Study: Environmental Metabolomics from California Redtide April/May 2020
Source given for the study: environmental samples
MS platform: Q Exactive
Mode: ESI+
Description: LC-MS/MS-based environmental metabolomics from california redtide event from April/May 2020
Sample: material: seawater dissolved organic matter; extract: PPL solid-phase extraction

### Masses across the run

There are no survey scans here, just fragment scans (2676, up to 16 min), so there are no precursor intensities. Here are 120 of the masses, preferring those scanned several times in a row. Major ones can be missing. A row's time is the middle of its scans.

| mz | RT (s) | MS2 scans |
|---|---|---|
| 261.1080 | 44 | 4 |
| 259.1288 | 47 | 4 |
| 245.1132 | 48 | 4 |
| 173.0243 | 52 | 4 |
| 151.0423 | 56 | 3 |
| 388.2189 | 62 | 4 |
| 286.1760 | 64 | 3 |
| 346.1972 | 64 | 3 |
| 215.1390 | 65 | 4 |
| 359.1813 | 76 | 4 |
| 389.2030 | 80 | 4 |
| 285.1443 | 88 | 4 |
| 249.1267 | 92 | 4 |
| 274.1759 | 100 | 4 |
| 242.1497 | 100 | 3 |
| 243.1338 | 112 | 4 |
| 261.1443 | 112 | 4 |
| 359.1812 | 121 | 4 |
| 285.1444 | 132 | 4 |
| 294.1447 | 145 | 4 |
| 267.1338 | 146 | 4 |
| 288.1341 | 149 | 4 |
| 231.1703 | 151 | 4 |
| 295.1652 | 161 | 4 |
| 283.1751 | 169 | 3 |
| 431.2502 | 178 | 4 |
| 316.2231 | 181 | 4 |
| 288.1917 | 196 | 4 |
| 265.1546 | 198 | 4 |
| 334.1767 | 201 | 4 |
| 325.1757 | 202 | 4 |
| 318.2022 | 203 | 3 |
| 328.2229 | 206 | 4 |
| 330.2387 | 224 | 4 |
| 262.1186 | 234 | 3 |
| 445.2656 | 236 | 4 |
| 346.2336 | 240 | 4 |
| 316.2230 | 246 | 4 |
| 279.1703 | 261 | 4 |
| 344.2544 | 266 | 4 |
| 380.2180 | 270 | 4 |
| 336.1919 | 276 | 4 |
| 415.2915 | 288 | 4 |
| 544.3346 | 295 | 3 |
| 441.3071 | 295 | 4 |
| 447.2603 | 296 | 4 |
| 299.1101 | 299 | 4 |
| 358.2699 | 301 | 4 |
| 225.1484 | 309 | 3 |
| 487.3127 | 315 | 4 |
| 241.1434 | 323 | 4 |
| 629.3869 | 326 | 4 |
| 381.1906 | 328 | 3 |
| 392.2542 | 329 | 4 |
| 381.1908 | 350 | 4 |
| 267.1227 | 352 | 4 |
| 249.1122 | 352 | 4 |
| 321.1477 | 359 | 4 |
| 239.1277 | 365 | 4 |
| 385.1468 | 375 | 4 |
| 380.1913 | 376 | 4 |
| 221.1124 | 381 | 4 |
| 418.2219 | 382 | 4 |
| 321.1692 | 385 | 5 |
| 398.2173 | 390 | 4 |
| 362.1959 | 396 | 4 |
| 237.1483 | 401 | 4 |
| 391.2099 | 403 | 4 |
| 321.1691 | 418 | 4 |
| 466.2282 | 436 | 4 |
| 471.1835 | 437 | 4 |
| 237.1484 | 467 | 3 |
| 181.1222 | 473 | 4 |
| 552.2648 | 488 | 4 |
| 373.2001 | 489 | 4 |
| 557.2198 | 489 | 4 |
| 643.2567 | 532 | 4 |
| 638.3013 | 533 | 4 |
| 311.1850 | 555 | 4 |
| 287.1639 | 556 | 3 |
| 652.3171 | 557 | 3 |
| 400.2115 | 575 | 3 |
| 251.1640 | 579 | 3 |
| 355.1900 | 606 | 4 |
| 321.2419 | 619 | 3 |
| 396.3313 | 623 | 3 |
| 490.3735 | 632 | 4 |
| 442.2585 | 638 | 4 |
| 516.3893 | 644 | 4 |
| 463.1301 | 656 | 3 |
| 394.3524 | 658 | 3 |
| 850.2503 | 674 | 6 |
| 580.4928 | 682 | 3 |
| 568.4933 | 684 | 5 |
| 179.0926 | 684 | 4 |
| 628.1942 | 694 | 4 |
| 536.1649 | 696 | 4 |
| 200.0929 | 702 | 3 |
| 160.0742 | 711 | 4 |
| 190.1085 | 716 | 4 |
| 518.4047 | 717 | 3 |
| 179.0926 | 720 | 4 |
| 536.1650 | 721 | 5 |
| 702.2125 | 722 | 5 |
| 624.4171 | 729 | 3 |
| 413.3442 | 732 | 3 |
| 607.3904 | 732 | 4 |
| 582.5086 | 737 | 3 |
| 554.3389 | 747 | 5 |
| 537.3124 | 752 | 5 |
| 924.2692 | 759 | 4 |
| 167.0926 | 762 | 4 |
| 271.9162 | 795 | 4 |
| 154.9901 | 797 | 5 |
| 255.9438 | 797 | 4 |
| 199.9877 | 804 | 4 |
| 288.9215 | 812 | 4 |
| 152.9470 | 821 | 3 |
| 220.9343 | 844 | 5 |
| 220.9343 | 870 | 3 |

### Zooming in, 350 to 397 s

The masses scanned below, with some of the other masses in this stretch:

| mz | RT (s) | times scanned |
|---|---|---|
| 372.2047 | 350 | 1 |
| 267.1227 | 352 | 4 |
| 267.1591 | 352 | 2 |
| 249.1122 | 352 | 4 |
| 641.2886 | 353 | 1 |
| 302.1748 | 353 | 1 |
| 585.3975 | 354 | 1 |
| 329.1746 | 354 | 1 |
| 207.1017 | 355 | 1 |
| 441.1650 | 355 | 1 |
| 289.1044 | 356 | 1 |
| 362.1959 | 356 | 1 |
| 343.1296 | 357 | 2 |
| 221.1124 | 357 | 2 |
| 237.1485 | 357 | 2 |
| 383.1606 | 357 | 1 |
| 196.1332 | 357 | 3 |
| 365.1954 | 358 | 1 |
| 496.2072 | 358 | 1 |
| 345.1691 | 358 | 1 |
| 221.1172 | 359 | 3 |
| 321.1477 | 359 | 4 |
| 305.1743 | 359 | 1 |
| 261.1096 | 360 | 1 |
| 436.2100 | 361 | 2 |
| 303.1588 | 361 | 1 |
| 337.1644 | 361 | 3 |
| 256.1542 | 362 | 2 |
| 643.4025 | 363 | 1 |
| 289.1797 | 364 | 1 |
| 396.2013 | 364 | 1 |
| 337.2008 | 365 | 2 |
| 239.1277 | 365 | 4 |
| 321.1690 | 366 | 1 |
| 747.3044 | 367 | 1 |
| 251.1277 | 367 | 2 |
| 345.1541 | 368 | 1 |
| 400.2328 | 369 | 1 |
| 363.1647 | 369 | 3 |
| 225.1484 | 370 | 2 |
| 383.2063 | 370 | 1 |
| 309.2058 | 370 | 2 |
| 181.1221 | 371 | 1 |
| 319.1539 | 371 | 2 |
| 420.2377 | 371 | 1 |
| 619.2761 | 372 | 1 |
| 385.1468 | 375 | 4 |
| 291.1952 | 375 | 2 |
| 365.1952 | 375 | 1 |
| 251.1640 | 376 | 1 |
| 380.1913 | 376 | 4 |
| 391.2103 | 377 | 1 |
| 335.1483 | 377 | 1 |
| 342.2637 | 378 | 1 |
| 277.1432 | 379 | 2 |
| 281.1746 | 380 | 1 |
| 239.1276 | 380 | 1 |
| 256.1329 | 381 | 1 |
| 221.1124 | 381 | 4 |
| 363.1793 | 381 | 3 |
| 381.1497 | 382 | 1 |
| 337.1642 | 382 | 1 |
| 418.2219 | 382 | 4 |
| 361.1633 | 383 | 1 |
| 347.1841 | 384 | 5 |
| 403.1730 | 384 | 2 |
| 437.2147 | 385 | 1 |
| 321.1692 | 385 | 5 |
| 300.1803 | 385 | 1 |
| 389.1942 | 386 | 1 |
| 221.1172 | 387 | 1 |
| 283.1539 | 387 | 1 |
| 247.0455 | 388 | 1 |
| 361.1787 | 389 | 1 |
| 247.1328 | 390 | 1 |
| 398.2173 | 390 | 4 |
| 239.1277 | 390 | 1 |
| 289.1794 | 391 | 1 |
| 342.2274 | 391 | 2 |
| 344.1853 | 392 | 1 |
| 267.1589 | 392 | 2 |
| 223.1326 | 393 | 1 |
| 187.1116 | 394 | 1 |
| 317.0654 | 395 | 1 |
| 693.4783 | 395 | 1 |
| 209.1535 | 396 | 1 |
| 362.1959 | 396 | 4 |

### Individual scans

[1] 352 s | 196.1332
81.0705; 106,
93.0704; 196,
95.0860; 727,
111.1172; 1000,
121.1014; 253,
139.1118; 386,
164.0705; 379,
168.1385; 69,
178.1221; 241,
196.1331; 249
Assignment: Composition C11H18NO2+; not identified further.
Annotated peaks: m/z 81.0705 C6H9+ | m/z 93.0704 C7H9+ | m/z 95.0860 C7H11+ | m/z 111.1172 C8H15+ (loss of C3H3NO2) | m/z 121.1014 C9H13+ (loss of C2H5NO2) | m/z 139.1118 C9H15O+ (loss of C2H3NO) | m/z 168.1385 C10H18NO+ (loss of CO) | m/z 178.1221 C11H16NO+ (loss of H2O) | m/z 196.1331 C11H18NO2+ precursor

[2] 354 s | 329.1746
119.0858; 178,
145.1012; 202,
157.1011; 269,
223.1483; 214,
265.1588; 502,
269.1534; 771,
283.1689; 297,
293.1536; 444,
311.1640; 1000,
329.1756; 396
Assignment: Composition C20H25O4+; not identified further.
Annotated peaks: m/z 119.0858 C9H11+ | m/z 145.1012 C11H13+ | m/z 157.1011 C12H13+ | m/z 223.1483 C17H19+ | m/z 265.1588 C19H21O+ (loss of CH2O2 + H2O) | m/z 269.1534 C18H21O2+ (loss of C2H4O2) | m/z 283.1689 C19H23O2+ (loss of CH2O2) | m/z 293.1536 C20H21O2+ (loss of 2 H2O) | m/z 311.1640 C20H23O3+ (loss of H2O) | m/z 329.1756 C20H25O4+ precursor

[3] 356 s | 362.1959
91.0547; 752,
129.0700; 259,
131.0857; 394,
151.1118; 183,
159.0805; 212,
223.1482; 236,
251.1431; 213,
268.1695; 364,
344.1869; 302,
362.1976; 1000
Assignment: Composition C20H28NO5+; not identified further.
Annotated peaks: m/z 91.0547 C7H7+ | m/z 129.0700 C10H9+ | m/z 131.0857 C10H11+ | m/z 151.1118 C10H15O+ | m/z 159.0805 C11H11O+ | m/z 223.1482 C17H19+ | m/z 251.1431 C18H19O+ | m/z 268.1695 C18H22NO+ (loss of C2H6O4) | m/z 344.1869 C20H26NO4+ (loss of H2O) | m/z 362.1976 C20H28NO5+ precursor

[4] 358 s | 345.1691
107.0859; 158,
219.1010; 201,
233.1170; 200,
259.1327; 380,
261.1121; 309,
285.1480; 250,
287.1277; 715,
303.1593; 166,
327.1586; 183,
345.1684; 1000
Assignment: Level 4: C20H25O5+.
Annotated peaks: m/z 107.0859 C8H11+ | m/z 219.1010 C13H15O3+ | m/z 233.1170 C14H17O3+ | m/z 259.1327 C16H19O3+ (loss of C4H6O2) | m/z 261.1121 C15H17O4+ (loss of C5H8O) | m/z 285.1480 C18H21O3+ (loss of C2H4O2) | m/z 287.1277 C17H19O4+ (loss of C3H6O) | m/z 303.1593 C18H23O4+ (loss of C2H2O) | m/z 327.1586 C20H23O4+ (loss of H2O) | m/z 345.1684 C20H25O5+ precursor

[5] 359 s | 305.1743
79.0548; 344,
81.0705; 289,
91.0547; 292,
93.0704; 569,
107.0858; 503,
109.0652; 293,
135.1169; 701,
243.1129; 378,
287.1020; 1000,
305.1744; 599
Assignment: Composition C18H25O4+; not identified further.
Annotated peaks: m/z 79.0548 C6H7+ | m/z 81.0705 C6H9+ | m/z 91.0547 C7H7+ | m/z 93.0704 C7H9+ | m/z 107.0858 C8H11+ | m/z 109.0652 C7H9O+ | m/z 135.1169 C10H15+ | m/z 305.1744 C18H25O4+ precursor

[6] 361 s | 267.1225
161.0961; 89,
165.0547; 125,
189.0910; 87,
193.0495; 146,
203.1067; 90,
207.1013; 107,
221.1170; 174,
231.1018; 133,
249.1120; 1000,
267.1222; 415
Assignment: Likely formula C14H18O5 ([M+H]+, ion C14H19O5+).
Annotated peaks: m/z 161.0961 C11H13O+ | m/z 165.0547 C9H9O3+ | m/z 189.0910 C12H13O2+ (loss of C2H6O3) | m/z 193.0495 C10H9O4+ (loss of C4H10O) | m/z 203.1067 C13H15O2+ (loss of CH2O2 + H2O) | m/z 207.1013 C12H15O3+ (loss of C2H4O2) | m/z 221.1170 C13H17O3+ (loss of CH2O2) | m/z 231.1018 C14H15O3+ (loss of 2 H2O) | m/z 249.1120 C14H17O4+ (loss of H2O) | m/z 267.1222 C14H19O5+ precursor

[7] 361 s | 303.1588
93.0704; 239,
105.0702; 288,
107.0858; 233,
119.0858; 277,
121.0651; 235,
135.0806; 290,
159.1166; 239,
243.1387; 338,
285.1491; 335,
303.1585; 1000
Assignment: Composition C18H23O4+; not identified further.
Annotated peaks: m/z 93.0704 C7H9+ | m/z 105.0702 C8H9+ | m/z 107.0858 C8H11+ | m/z 119.0858 C9H11+ | m/z 121.0651 C8H9O+ | m/z 135.0806 C9H11O+ | m/z 159.1166 C12H15+ | m/z 243.1387 C16H19O2+ (loss of C2H4O2) | m/z 285.1491 C18H21O3+ (loss of H2O) | m/z 303.1585 C18H23O4+ precursor

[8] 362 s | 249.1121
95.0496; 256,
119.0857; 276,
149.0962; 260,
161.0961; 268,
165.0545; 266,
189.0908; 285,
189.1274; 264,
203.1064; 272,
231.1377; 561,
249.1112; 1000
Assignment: Comes out with scan 6, and the two masses fit one molecule, C14H18O5, as [M+H]+ there and [M+H-H2O]+ here. So this ion is probably C14H17O4+.
Annotated peaks: m/z 95.0496 C6H7O+ | m/z 119.0857 C9H11+ | m/z 149.0962 C10H13O+ | m/z 161.0961 C11H13O+ (loss of C3H4O3) | m/z 165.0545 C9H9O3+ (loss of C5H8O) | m/z 189.0908 C12H13O2+ (loss of C2H4O2) | m/z 203.1064 C13H15O2+ (loss of CH2O2) | m/z 249.1112 C14H17O4+ precursor

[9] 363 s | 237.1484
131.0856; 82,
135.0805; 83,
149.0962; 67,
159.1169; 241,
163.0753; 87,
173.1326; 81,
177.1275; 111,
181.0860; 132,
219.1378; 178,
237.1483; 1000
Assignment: Likely formula C14H20O3 ([M+H]+, ion C14H21O3+).
Annotated peaks: m/z 131.0856 C10H11+ | m/z 135.0805 C9H11O+ | m/z 149.0962 C10H13O+ (loss of C4H8O2) | m/z 159.1169 C12H15+ (loss of C2H6O3) | m/z 163.0753 C10H11O2+ (loss of C4H10O) | m/z 173.1326 C13H17+ (loss of CH2O2 + H2O) | m/z 177.1275 C12H17O+ (loss of C2H4O2) | m/z 181.0860 C10H13O3+ (loss of C4H8) | m/z 219.1378 C14H19O2+ (loss of H2O) | m/z 237.1483 C14H21O3+ precursor

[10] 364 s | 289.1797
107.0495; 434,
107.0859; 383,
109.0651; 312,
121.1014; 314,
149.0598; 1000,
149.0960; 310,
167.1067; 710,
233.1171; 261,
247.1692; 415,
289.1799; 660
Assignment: Composition C18H25O3+; not identified further.
Annotated peaks: m/z 107.0495 C7H7O+ | m/z 107.0859 C8H11+ | m/z 109.0651 C7H9O+ | m/z 121.1014 C9H13+ | m/z 149.0598 C9H9O2+ | m/z 149.0960 C10H13O+ | m/z 167.1067 C10H15O2+ | m/z 233.1171 C14H17O3+ (loss of C4H8) | m/z 247.1692 C16H23O2+ (loss of C2H2O) | m/z 289.1799 C18H25O3+ precursor

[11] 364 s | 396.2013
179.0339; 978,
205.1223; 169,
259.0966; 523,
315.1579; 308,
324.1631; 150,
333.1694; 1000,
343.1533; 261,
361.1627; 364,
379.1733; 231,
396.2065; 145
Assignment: Likely formula C20H26O7 ([M+NH4]+, ion C20H30NO7+).
Annotated peaks: m/z 179.0339 C9H7O4+ | m/z 205.1223 C13H17O2+ | m/z 333.1694 C19H25O5+ (loss of CH5NO2) | m/z 396.2065 C20H30NO7+ precursor

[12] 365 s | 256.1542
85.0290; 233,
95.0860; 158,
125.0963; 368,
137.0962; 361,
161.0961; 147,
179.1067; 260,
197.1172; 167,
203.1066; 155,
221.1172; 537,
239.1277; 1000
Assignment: Likely formula C13H18O4 ([M+NH4]+, ion C13H22NO4+).
Annotated peaks: m/z 85.0290 C4H5O2+ | m/z 95.0860 C7H11+ | m/z 125.0963 C8H13O+ | m/z 137.0962 C9H13O+ | m/z 161.0961 C11H13O+ | m/z 179.1067 C11H15O2+ (loss of C2H7NO2) | m/z 197.1172 C11H17O3+ (loss of C2H5NO) | m/z 203.1066 C13H15O2+ (loss of 2 H2O + NH3) | m/z 221.1172 C13H17O3+ (loss of H2O + NH3) | m/z 239.1277 C13H19O4+ (loss of NH3)

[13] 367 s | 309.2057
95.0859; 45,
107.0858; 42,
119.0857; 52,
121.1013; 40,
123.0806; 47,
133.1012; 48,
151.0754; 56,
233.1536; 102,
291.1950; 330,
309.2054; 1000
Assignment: Composition C18H29O4+; not identified further.
Annotated peaks: m/z 95.0859 C7H11+ | m/z 107.0858 C8H11+ | m/z 119.0857 C9H11+ | m/z 121.1013 C9H13+ | m/z 123.0806 C8H11O+ | m/z 133.1012 C10H13+ | m/z 151.0754 C9H11O2+ | m/z 233.1536 C15H21O2+ (loss of C3H8O2) | m/z 291.1950 C18H27O3+ (loss of H2O) | m/z 309.2054 C18H29O4+ precursor

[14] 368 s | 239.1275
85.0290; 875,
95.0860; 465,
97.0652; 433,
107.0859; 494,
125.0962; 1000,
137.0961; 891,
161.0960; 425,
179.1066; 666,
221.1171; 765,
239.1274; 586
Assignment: Comes out with scan 12, and together they fit one molecule, C13H18O4, as [M+NH4]+ there and [M+H]+ here. That would make the ion C13H19O4+.
Annotated peaks: m/z 85.0290 C4H5O2+ | m/z 95.0860 C7H11+ | m/z 97.0652 C6H9O+ | m/z 107.0859 C8H11+ | m/z 125.0962 C8H13O+ | m/z 137.0961 C9H13O+ | m/z 161.0960 C11H13O+ (loss of C2H6O3) | m/z 179.1066 C11H15O2+ (loss of C2H4O2) | m/z 221.1171 C13H17O3+ (loss of H2O) | m/z 239.1274 C13H19O4+ precursor

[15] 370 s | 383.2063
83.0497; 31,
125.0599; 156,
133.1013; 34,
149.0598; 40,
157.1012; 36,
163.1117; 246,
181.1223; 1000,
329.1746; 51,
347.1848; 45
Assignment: Ion formula probably C20H31O7+.
Annotated peaks: m/z 125.0599 C7H9O2+ | m/z 149.0598 C9H9O2+ | m/z 163.1117 C11H15O+ | m/z 181.1223 C11H17O2+ | m/z 329.1746 C20H25O4+ (loss of 3 H2O) | m/z 347.1848 C20H27O5+ (loss of 2 H2O)

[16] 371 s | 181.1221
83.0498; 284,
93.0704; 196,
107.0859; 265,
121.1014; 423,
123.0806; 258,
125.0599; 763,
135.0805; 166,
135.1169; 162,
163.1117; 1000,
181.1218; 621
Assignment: Composition C11H17O2+; not identified further.
Annotated peaks: m/z 83.0498 C5H7O+ (loss of C6H10O) | m/z 93.0704 C7H9+ (loss of C4H8O2) | m/z 107.0859 C8H11+ (loss of C3H6O2) | m/z 121.1014 C9H13+ (loss of C2H4O2) | m/z 123.0806 C8H11O+ (loss of C3H6O) | m/z 125.0599 C7H9O2+ (loss of C4H8) | m/z 135.0805 C9H11O+ (loss of C2H6O) | m/z 135.1169 C10H15+ (loss of CH2O2) | m/z 163.1117 C11H15O+ (loss of H2O) | m/z 181.1218 C11H17O2+ precursor

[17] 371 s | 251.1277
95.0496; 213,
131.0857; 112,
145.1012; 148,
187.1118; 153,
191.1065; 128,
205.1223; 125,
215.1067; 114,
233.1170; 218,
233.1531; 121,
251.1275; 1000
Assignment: Likely formula C14H18O4 ([M+H]+, ion C14H19O4+).
Annotated peaks: m/z 95.0496 C6H7O+ | m/z 131.0857 C10H11+ | m/z 145.1012 C11H13+ | m/z 187.1118 C13H15O+ (loss of CH2O2 + H2O) | m/z 191.1065 C12H15O2+ (loss of C2H4O2) | m/z 205.1223 C13H17O2+ (loss of CH2O2) | m/z 215.1067 C14H15O2+ (loss of 2 H2O) | m/z 233.1170 C14H17O3+ (loss of H2O) | m/z 251.1275 C14H19O4+ precursor

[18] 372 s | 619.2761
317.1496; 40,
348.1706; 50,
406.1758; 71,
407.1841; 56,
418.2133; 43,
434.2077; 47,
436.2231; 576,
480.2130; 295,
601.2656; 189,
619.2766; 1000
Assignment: Likely formula C33H38N4O8 ([M+H]+, ion C33H39N4O8+).
Annotated peaks: m/z 317.1496 C17H21N2O4+ | m/z 348.1706 C21H22N3O2+ | m/z 406.1758 C23H24N3O4+ | m/z 418.2133 C25H28N3O3+ | m/z 434.2077 C25H28N3O4+ | m/z 436.2231 C25H30N3O4+ | m/z 480.2130 C26H30N3O6+ | m/z 601.2656 C33H37N4O7+ (loss of H2O) | m/z 619.2766 C33H39N4O8+ precursor

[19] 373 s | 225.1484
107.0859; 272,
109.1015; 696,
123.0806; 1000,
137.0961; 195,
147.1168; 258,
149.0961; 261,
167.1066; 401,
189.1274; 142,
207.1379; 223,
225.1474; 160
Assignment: Likely formula C13H20O3 ([M+H]+, ion C13H21O3+).
Annotated peaks: m/z 107.0859 C8H11+ | m/z 109.1015 C8H13+ | m/z 123.0806 C8H11O+ | m/z 137.0961 C9H13O+ (loss of C4H8O2) | m/z 147.1168 C11H15+ (loss of C2H6O3) | m/z 149.0961 C10H13O+ (loss of C3H8O2) | m/z 167.1066 C10H15O2+ (loss of C3H6O) | m/z 189.1274 C13H17O+ (loss of 2 H2O) | m/z 207.1379 C13H19O2+ (loss of H2O) | m/z 225.1474 C13H21O3+ precursor

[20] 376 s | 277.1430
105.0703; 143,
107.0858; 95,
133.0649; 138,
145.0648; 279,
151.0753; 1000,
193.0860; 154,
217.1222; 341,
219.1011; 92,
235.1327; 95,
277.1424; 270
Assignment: Composition C16H21O4+; not identified further.
Annotated peaks: m/z 105.0703 C8H9+ | m/z 107.0858 C8H11+ | m/z 133.0649 C9H9O+ | m/z 145.0648 C10H9O+ | m/z 151.0753 C9H11O2+ | m/z 193.0860 C11H13O3+ (loss of C5H8O) | m/z 217.1222 C14H17O2+ (loss of C2H4O2) | m/z 219.1011 C13H15O3+ (loss of C3H6O) | m/z 235.1327 C14H19O3+ (loss of C2H2O) | m/z 277.1424 C16H21O4+ precursor

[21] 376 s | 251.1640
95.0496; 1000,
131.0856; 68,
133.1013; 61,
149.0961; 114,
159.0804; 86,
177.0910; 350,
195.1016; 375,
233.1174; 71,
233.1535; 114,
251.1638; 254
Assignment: Composition C15H23O3+; not identified further.
Annotated peaks: m/z 95.0496 C6H7O+ | m/z 131.0856 C10H11+ | m/z 133.1013 C10H13+ | m/z 149.0961 C10H13O+ | m/z 177.0910 C11H13O2+ (loss of C4H10O) | m/z 195.1016 C11H15O3+ (loss of C4H8) | m/z 233.1535 C15H21O2+ (loss of H2O) | m/z 251.1638 C15H23O3+ precursor

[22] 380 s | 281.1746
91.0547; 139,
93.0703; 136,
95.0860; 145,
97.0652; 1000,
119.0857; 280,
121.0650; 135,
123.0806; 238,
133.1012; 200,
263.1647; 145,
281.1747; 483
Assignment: Likely formula C16H24O4 ([M+H]+, ion C16H25O4+).
Annotated peaks: m/z 91.0547 C7H7+ | m/z 93.0703 C7H9+ | m/z 95.0860 C7H11+ | m/z 97.0652 C6H9O+ | m/z 119.0857 C9H11+ | m/z 121.0650 C8H9O+ | m/z 123.0806 C8H11O+ | m/z 133.1012 C10H13+ | m/z 263.1647 C16H23O3+ (loss of H2O) | m/z 281.1747 C16H25O4+ precursor
Chance of each structure for C16H24O4 [M+H]+: CC1CCCC=CC2CC(O)CC2C(O)C=CC(=O)O1: 0.17 | C=C1C(C)OC2OC3(C)CCC4C(C)CCC1C24OO3: 0.11 | CC1CCC2C(C)C(=O)CC3OC4(C)CCC1C32OO4: 0.05 | not listed: 0.67

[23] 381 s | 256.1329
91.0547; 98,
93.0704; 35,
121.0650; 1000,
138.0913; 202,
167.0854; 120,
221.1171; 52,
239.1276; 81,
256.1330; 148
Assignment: Tentatively N-[2-(4-hydroxyphenyl)ethyl]-2-phenylacetamide, O=C(Cc1ccccc1)NCCc1ccc(O)cc1 (C16H17NO2, [M+H]+).
Annotated peaks: m/z 91.0547 C7H7+ | m/z 121.0650 C8H9O+ | m/z 138.0913 C8H12NO+ | m/z 167.0854 C13H11+ (loss of C3H7NO2) | m/z 256.1330 C16H18NO2+ precursor
Chance of each structure for C16H17NO2 [M+H]+: N-[2-(4-hydroxyphenyl)ethyl]-2-phenylacetamide, O=C(Cc1ccccc1)NCCc1ccc(O)cc1: 0.65 | not listed: 0.35

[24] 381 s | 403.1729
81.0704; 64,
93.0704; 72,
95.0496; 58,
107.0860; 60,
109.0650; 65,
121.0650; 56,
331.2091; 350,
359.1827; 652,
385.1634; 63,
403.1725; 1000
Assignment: Likely formula C20H28O7 ([M+Na]+, ion C20H28NaO7+).
Annotated peaks: m/z 81.0704 C6H9+ | m/z 93.0704 C7H9+ | m/z 95.0496 C6H7O+ | m/z 107.0860 C8H11+ | m/z 109.0650 C7H9O+ | m/z 121.0650 C8H9O+ | m/z 359.1827 C19H28NaO5+ (loss of CO2) | m/z 385.1634 C20H26NaO6+ (loss of H2O) | m/z 403.1725 C20H28NaO7+ precursor

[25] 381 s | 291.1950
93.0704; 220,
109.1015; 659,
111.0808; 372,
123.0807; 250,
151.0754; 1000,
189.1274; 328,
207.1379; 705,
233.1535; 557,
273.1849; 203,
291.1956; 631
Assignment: Composition C18H27O3+; not identified further.
Annotated peaks: m/z 93.0704 C7H9+ | m/z 109.1015 C8H13+ | m/z 111.0808 C7H11O+ | m/z 123.0807 C8H11O+ | m/z 151.0754 C9H11O2+ | m/z 189.1274 C13H17O+ | m/z 207.1379 C13H19O2+ (loss of C5H8O) | m/z 233.1535 C15H21O2+ (loss of C3H6O) | m/z 273.1849 C18H25O2+ (loss of H2O) | m/z 291.1956 C18H27O3+ precursor

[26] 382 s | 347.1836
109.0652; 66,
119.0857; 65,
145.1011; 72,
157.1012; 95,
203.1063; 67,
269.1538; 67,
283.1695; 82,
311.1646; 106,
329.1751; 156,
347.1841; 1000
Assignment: Composition C20H27O5+; not identified further.
Annotated peaks: m/z 109.0652 C7H9O+ | m/z 119.0857 C9H11+ | m/z 145.1011 C11H13+ | m/z 157.1012 C12H13+ | m/z 203.1063 C13H15O2+ | m/z 269.1538 C18H21O2+ (loss of C2H6O3) | m/z 283.1695 C19H23O2+ (loss of CH2O2 + H2O) | m/z 311.1646 C20H23O3+ (loss of 2 H2O) | m/z 329.1751 C20H25O4+ (loss of H2O) | m/z 347.1841 C20H27O5+ precursor

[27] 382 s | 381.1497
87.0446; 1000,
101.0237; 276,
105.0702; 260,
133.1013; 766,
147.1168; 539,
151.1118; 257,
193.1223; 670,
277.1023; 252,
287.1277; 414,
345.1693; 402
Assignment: Low-mass fragments fit 151.1118 C10H15O+, 147.1168 C11H15+, 133.1013 C10H13+, 105.0702 C8H9+, 101.0237 C4H5O3+, 87.0446 C4H7O2+. Formula: undetermined. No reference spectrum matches.

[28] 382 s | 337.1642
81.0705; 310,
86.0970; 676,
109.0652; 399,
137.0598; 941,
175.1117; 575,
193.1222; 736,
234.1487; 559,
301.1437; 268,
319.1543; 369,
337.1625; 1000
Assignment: Precursor loses H2O to 319.1543, 2 H2O to 301.1437, C6H10O5 to 175.1117. Low-mass fragments fit 109.0652 C7H9O+, 86.0970 C5H12N+, 81.0705 C6H9+. Formula: undetermined. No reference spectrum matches.

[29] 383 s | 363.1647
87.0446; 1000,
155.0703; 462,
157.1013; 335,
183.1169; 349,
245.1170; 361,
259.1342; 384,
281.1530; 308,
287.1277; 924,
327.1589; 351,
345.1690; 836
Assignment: Tentatively CC(O)CC(=O)OC(C)CC(=O)OC(C)CC(=O)OC(C)CC(=O)O or a related isomer (C16H26O9, [M+H]+).
Annotated peaks: m/z 87.0446 C4H7O2+ | m/z 155.0703 C8H11O3+ | m/z 157.1013 C12H13+ | m/z 183.1169 C14H15+ | m/z 245.1170 C15H17O3+
Chance of each structure: CC(O)CC(=O)OC(C)CC(=O)OC(C)CC(=O)OC(C)CC(=O)O as [M+H]+: 0.26 | CC(O)CC(=O)OCC(OC(=O)CC(C)O)C(CO)OC(=O)CC(C)O as [M+H-H2O]+: 0.06 | CC(O)CC(=O)OCC(O)C(COC(=O)CC(C)O)OC(=O)CC(C)O as [M+H-H2O]+: 0.03 | not listed: 0.65

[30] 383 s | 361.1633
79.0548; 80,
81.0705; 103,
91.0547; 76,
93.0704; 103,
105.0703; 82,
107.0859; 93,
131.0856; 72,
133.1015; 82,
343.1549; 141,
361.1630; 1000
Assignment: Likely formula C20H24O6 ([M+H]+, ion C20H25O6+).
Annotated peaks: m/z 79.0548 C6H7+ | m/z 81.0705 C6H9+ | m/z 91.0547 C7H7+ | m/z 93.0704 C7H9+ | m/z 105.0703 C8H9+ | m/z 107.0859 C8H11+ | m/z 131.0856 C10H11+ | m/z 133.1015 C10H13+ | m/z 343.1549 C20H23O5+ (loss of H2O) | m/z 361.1630 C20H25O6+ precursor
Chance of each structure for C20H24O6 [M+H]+: Triptolide, CC(C)C12OC1C1OC13C1(C)CCC4=C(COC4=O)C1CC1OC13C2O: 0.12 | not listed: 0.88

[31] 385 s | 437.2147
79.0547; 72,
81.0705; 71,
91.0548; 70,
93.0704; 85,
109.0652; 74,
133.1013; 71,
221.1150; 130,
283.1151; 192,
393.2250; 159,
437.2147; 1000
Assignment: Precursor loses CO2 to 393.2250. Low-mass fragments fit 133.1013 C10H13+, 109.0652 C7H9O+, 93.0704 C7H9+, 91.0548 C7H7+, 81.0705 C6H9+, 79.0547 C6H7+. Formula: undetermined. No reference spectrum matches.

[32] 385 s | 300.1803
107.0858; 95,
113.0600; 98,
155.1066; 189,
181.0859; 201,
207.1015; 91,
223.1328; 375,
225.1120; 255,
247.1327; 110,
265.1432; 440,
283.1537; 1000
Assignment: Likely formula C15H22O5 ([M+NH4]+, ion C15H26NO5+).
Annotated peaks: m/z 107.0858 C8H11+ | m/z 113.0600 C6H9O2+ | m/z 155.1066 C9H15O2+ | m/z 181.0859 C10H13O3+ | m/z 207.1015 C12H15O3+ | m/z 223.1328 C13H19O3+ (loss of C2H7NO2) | m/z 225.1120 C12H17O4+ (loss of C3H9NO) | m/z 247.1327 C15H19O3+ (loss of 2 H2O + NH3) | m/z 265.1432 C15H21O4+ (loss of H2O + NH3) | m/z 283.1537 C15H23O5+ (loss of NH3)

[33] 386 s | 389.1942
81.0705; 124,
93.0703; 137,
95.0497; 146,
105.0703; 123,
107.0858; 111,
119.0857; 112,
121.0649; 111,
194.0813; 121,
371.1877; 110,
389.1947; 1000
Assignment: Likely formula C22H28O6 ([M+H]+, ion C22H29O6+).
Annotated peaks: m/z 81.0705 C6H9+ | m/z 93.0703 C7H9+ | m/z 95.0497 C6H7O+ | m/z 105.0703 C8H9+ | m/z 107.0858 C8H11+ | m/z 119.0857 C9H11+ | m/z 121.0649 C8H9O+ | m/z 389.1947 C22H29O6+ precursor

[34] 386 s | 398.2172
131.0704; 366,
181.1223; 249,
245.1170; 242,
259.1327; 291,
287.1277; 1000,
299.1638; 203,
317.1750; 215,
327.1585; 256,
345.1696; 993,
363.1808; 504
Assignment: Likely formula C20H28O7 ([M+NH4]+, ion C20H32NO7+).
Annotated peaks: m/z 131.0704 C6H11O3+ | m/z 181.1223 C11H17O2+ | m/z 287.1277 C17H19O4+ | m/z 299.1638 C19H23O3+ | m/z 317.1750 C19H25O4+ | m/z 327.1585 C20H23O4+ | m/z 345.1696 C20H25O5+ (loss of 2 H2O + NH3) | m/z 363.1808 C20H27O6+ (loss of H2O + NH3)

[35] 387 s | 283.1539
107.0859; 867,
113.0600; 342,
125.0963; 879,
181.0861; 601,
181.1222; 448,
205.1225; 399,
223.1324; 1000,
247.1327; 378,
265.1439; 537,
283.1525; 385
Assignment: Comes out with scan 32, and the two masses fit one molecule, C15H22O5, as [M+NH4]+ there and [M+H]+ here. So this ion is probably C15H23O5+.
Annotated peaks: m/z 107.0859 C8H11+ | m/z 113.0600 C6H9O2+ | m/z 125.0963 C8H13O+ | m/z 181.0861 C10H13O3+ | m/z 181.1222 C11H17O2+ | m/z 205.1225 C13H17O2+ (loss of C2H6O3) | m/z 223.1324 C13H19O3+ (loss of C2H4O2) | m/z 247.1327 C15H19O3+ (loss of 2 H2O) | m/z 265.1439 C15H21O4+ (loss of H2O) | m/z 283.1525 C15H23O5+ precursor

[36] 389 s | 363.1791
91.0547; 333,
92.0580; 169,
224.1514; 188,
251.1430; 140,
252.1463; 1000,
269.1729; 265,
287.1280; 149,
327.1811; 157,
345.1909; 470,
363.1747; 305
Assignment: Ion formula probably C20H27O6+. Some main peaks are unassigned, so the spectrum may be mixed.

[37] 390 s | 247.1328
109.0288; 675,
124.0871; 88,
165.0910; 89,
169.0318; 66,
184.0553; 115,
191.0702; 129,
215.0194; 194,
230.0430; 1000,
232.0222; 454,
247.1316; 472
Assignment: Composition C15H19O3+; not identified further.

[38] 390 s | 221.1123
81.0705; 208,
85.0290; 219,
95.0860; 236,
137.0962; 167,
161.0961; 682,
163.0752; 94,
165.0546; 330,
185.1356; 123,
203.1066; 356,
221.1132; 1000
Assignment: Precursor loses HCl to 185.1356. Low-mass fragments fit 95.0860 C7H11+, 85.0290 C4H5O2+, 81.0705 C6H9+. Formula: undetermined. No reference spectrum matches.

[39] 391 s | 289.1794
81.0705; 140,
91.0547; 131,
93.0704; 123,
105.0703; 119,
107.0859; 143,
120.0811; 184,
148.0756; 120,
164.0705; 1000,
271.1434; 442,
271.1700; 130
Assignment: Precursor loses H2O to 271.1700. Low-mass fragments fit 107.0859 C8H11+, 105.0703 C8H9+, 93.0704 C7H9+, 91.0547 C7H7+, 81.0705 C6H9+. Formula: undetermined. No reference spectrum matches.

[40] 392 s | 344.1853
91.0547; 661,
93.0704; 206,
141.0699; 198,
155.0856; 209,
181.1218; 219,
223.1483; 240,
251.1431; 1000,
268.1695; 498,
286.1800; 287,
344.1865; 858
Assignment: Composition C20H26NO4+; not identified further.
Annotated peaks: m/z 91.0547 C7H7+ | m/z 93.0704 C7H9+ | m/z 141.0699 C11H9+ | m/z 155.0856 C12H11+ | m/z 181.1218 C11H17O2+ | m/z 223.1483 C17H19+ | m/z 251.1431 C18H19O+ (loss of C2H7NO3) | m/z 268.1695 C18H22NO+ (loss of C2H4O3) | m/z 286.1800 C18H24NO2+ (loss of C2H2O2) | m/z 344.1865 C20H26NO4+ precursor

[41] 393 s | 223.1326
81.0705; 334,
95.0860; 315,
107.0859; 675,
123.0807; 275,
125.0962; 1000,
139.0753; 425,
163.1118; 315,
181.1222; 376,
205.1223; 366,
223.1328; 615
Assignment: Composition C13H19O3+; not identified further.
Annotated peaks: m/z 81.0705 C6H9+ | m/z 95.0860 C7H11+ | m/z 107.0859 C8H11+ | m/z 123.0807 C8H11O+ | m/z 125.0962 C8H13O+ (loss of C5H6O2) | m/z 139.0753 C8H11O2+ (loss of C5H8O) | m/z 163.1118 C11H15O+ (loss of C2H4O2) | m/z 181.1222 C11H17O2+ (loss of C2H2O) | m/z 205.1223 C13H17O2+ (loss of H2O) | m/z 223.1328 C13H19O3+ precursor

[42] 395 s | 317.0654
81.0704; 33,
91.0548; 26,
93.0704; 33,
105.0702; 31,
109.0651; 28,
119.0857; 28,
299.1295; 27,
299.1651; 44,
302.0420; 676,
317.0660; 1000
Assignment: Composition C16H13O7+; not identified further. A better scan would help confirm this.
Annotated peaks: m/z 105.0702 C8H9+ | m/z 302.0420 C15H10O7+• | m/z 317.0660 C16H13O7+ precursor

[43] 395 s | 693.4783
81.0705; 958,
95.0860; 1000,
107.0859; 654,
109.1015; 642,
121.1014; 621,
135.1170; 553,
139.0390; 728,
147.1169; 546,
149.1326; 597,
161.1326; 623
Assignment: Low-mass fragments fit 161.1326 C12H17+, 149.1326 C11H17+, 147.1169 C11H15+, 139.0390 C7H7O3+, 135.1170 C10H15+, 121.1014 C9H13+, 109.1015 C8H13+, 107.0859 C8H11+, 95.0860 C7H11+, 81.0705 C6H9+. Formula: undetermined. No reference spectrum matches.

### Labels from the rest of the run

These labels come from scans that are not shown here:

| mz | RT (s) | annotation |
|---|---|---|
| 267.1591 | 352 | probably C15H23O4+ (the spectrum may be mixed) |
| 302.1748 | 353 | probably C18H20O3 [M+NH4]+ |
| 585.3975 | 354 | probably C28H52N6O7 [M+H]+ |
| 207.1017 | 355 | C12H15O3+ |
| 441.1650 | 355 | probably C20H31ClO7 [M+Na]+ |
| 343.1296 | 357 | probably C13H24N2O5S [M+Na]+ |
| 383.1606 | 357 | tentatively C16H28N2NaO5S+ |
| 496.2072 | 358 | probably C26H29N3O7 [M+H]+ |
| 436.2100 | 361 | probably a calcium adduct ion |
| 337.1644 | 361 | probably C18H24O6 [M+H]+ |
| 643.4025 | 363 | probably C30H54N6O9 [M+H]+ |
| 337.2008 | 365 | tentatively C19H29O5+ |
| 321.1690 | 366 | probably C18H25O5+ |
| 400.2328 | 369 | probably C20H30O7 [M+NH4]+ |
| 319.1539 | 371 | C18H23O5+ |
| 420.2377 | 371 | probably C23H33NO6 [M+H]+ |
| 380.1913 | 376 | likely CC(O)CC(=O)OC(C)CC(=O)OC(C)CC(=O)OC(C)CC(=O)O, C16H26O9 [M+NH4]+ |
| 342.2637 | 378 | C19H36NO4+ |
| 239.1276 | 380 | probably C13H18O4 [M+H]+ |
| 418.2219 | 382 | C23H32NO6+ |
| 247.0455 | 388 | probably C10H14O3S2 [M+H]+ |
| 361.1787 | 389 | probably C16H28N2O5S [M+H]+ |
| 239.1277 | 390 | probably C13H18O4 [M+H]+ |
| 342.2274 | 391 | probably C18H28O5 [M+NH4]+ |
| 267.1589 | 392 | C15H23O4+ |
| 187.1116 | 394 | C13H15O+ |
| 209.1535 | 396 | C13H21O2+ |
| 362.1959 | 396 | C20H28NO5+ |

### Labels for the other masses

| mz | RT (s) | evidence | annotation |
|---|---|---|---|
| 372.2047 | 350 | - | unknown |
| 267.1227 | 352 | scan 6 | probably C14H18O5 [M+H]+ |
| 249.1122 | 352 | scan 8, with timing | probably [M+H-H2O]+ of the molecule that gives 267.1227 (C14H18O5) |
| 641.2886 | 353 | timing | probably [2M+H]+ of the molecule that gives 343.1296 (C13H24N2O5S) |
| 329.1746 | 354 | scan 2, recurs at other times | C20H25O4+ (perhaps background, or a peak's tail) |
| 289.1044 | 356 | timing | probably [M+Na]+ of the molecule that gives 267.1227 (C14H18O5) |
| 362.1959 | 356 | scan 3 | C20H28NO5+ |
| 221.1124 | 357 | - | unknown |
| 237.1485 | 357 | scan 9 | probably C14H20O3 [M+H]+ |
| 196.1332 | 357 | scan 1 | C11H18NO2+ |
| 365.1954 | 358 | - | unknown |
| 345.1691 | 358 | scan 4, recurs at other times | C20H25O5+ (perhaps background, or a peak's tail) |
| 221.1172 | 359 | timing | probably [M+H-H2O]+ of the molecule that gives 256.1542 (C13H18O4) |
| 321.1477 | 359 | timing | probably [M+H]+ of the molecule that gives 343.1296 (C13H24N2O5S) |
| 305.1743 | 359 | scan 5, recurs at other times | C18H25O4+ (perhaps background, or a peak's tail) |
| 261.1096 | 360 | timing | probably [M+Na]+ of the molecule that gives 256.1542 (C13H18O4) |
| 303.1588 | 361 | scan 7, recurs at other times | C18H23O4+ (perhaps background, or a peak's tail) |
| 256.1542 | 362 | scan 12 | probably C13H18O4 [M+NH4]+ |
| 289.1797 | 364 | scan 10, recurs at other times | C18H25O3+ (perhaps background, or a peak's tail) |
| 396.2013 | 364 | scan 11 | probably C20H26O7 [M+NH4]+ |
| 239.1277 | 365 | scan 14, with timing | probably [M+H]+ of the molecule that gives 256.1542 (C13H18O4) |
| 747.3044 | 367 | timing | probably [2M+Na]+ of the molecule that gives 363.1647 (C16H26O9) |
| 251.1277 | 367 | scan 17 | probably C14H18O4 [M+H]+ |
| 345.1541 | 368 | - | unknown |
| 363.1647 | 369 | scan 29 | tentatively CC(O)CC(=O)OC(C)CC(=O)OC(C)CC(=O)OC(C)CC(=O)O or an isomer, C16H26O9 [M+H]+ |
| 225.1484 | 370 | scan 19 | probably C13H20O3 [M+H]+ |
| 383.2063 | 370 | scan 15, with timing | probably [M+H]+ of the molecule that gives 400.2328 (C20H30O7) |
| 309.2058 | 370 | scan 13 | C18H29O4+ |
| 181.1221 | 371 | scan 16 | C11H17O2+ |
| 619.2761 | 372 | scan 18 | probably C33H38N4O8 [M+H]+ |
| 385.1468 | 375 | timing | probably [M+Na]+ of the molecule that gives 380.1913 (C16H26O9) |
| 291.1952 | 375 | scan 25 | C18H27O3+ |
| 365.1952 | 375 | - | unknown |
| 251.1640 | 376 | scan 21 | C15H23O3+ |
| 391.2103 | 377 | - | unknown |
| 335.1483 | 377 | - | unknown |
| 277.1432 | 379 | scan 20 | C16H21O4+ |
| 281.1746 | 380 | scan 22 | probably C16H24O4 [M+H]+ |
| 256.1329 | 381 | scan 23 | tentatively N-[2-(4-hydroxyphenyl)ethyl]-2-phenylacetamide, C16H17NO2 [M+H]+ |
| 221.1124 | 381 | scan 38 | unknown |
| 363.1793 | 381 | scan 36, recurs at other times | tentatively C20H27O6+ (the spectrum may be mixed) (perhaps background, or a peak's tail) |
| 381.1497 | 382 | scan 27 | unknown |
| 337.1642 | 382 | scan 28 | unknown |
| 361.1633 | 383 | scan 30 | probably C20H24O6 [M+H]+ |
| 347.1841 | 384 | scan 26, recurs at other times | C20H27O5+ (perhaps background, or a peak's tail) |
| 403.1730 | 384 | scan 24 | probably C20H28O7 [M+Na]+ |
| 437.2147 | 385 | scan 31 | unknown |
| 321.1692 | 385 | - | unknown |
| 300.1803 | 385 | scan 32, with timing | probably [M+NH4]+ of the molecule that gives 283.1539 (C15H22O5) |
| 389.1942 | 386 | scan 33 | probably C22H28O6 [M+H]+ |
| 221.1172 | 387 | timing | probably [M+H-H2O]+ of the molecule that gives 239.1277 (C13H18O4) |
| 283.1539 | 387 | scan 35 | probably C15H22O5 [M+H]+ |
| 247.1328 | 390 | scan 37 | probably C15H19O3+ |
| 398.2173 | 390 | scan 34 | probably C20H28O7 [M+NH4]+ |
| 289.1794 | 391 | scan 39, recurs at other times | unknown (perhaps background, or a peak's tail) |
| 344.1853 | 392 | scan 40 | C20H26NO4+ |
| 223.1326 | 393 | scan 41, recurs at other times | C13H19O3+ (perhaps background, or a peak's tail) |
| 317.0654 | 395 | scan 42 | probably C16H13O7+ |
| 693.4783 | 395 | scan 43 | unknown |

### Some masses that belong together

- At 352 s, 3 masses probably come from one molecule, C14H18O5: 267.1227 [M+H]+, 289.1044 [M+Na]+ and 249.1122 [M+H-H2O]+.
- At 357 s, 3 masses probably come from one molecule, C13H24N2O5S: 343.1296 [M+Na]+, 321.1477 [M+H]+ and 641.2886 [2M+H]+.
- At 362 s, 4 masses probably come from one molecule, C13H18O4: 256.1542 [M+NH4]+, 239.1277 [M+H]+, 261.1096 [M+Na]+ and 221.1172 [M+H-H2O]+.
- At 369 s, 2 masses probably come from one molecule, C20H30O7: 400.2328 [M+NH4]+ and 383.2063 [M+H]+.
- At 369 s, 2 masses probably come from one molecule, tentatively CC(O)CC(=O)OC(C)CC(=O)OC(C)CC(=O)OC(C)CC(=O)O or an isomer (C16H26O9): 363.1647 [M+H]+ and 747.3044 [2M+Na]+.
- At 376 s, 2 masses probably come from one molecule, likely CC(O)CC(=O)OC(C)CC(=O)OC(C)CC(=O)OC(C)CC(=O)O (C16H26O9): 380.1913 [M+NH4]+ and 385.1468 [M+Na]+.
- At 387 s, 2 masses probably come from one molecule, C15H22O5: 283.1539 [M+H]+ and 300.1803 [M+NH4]+.
- At 390 s, 2 masses probably come from one molecule, C13H18O4: 239.1277 [M+H]+ and 221.1172 [M+H-H2O]+.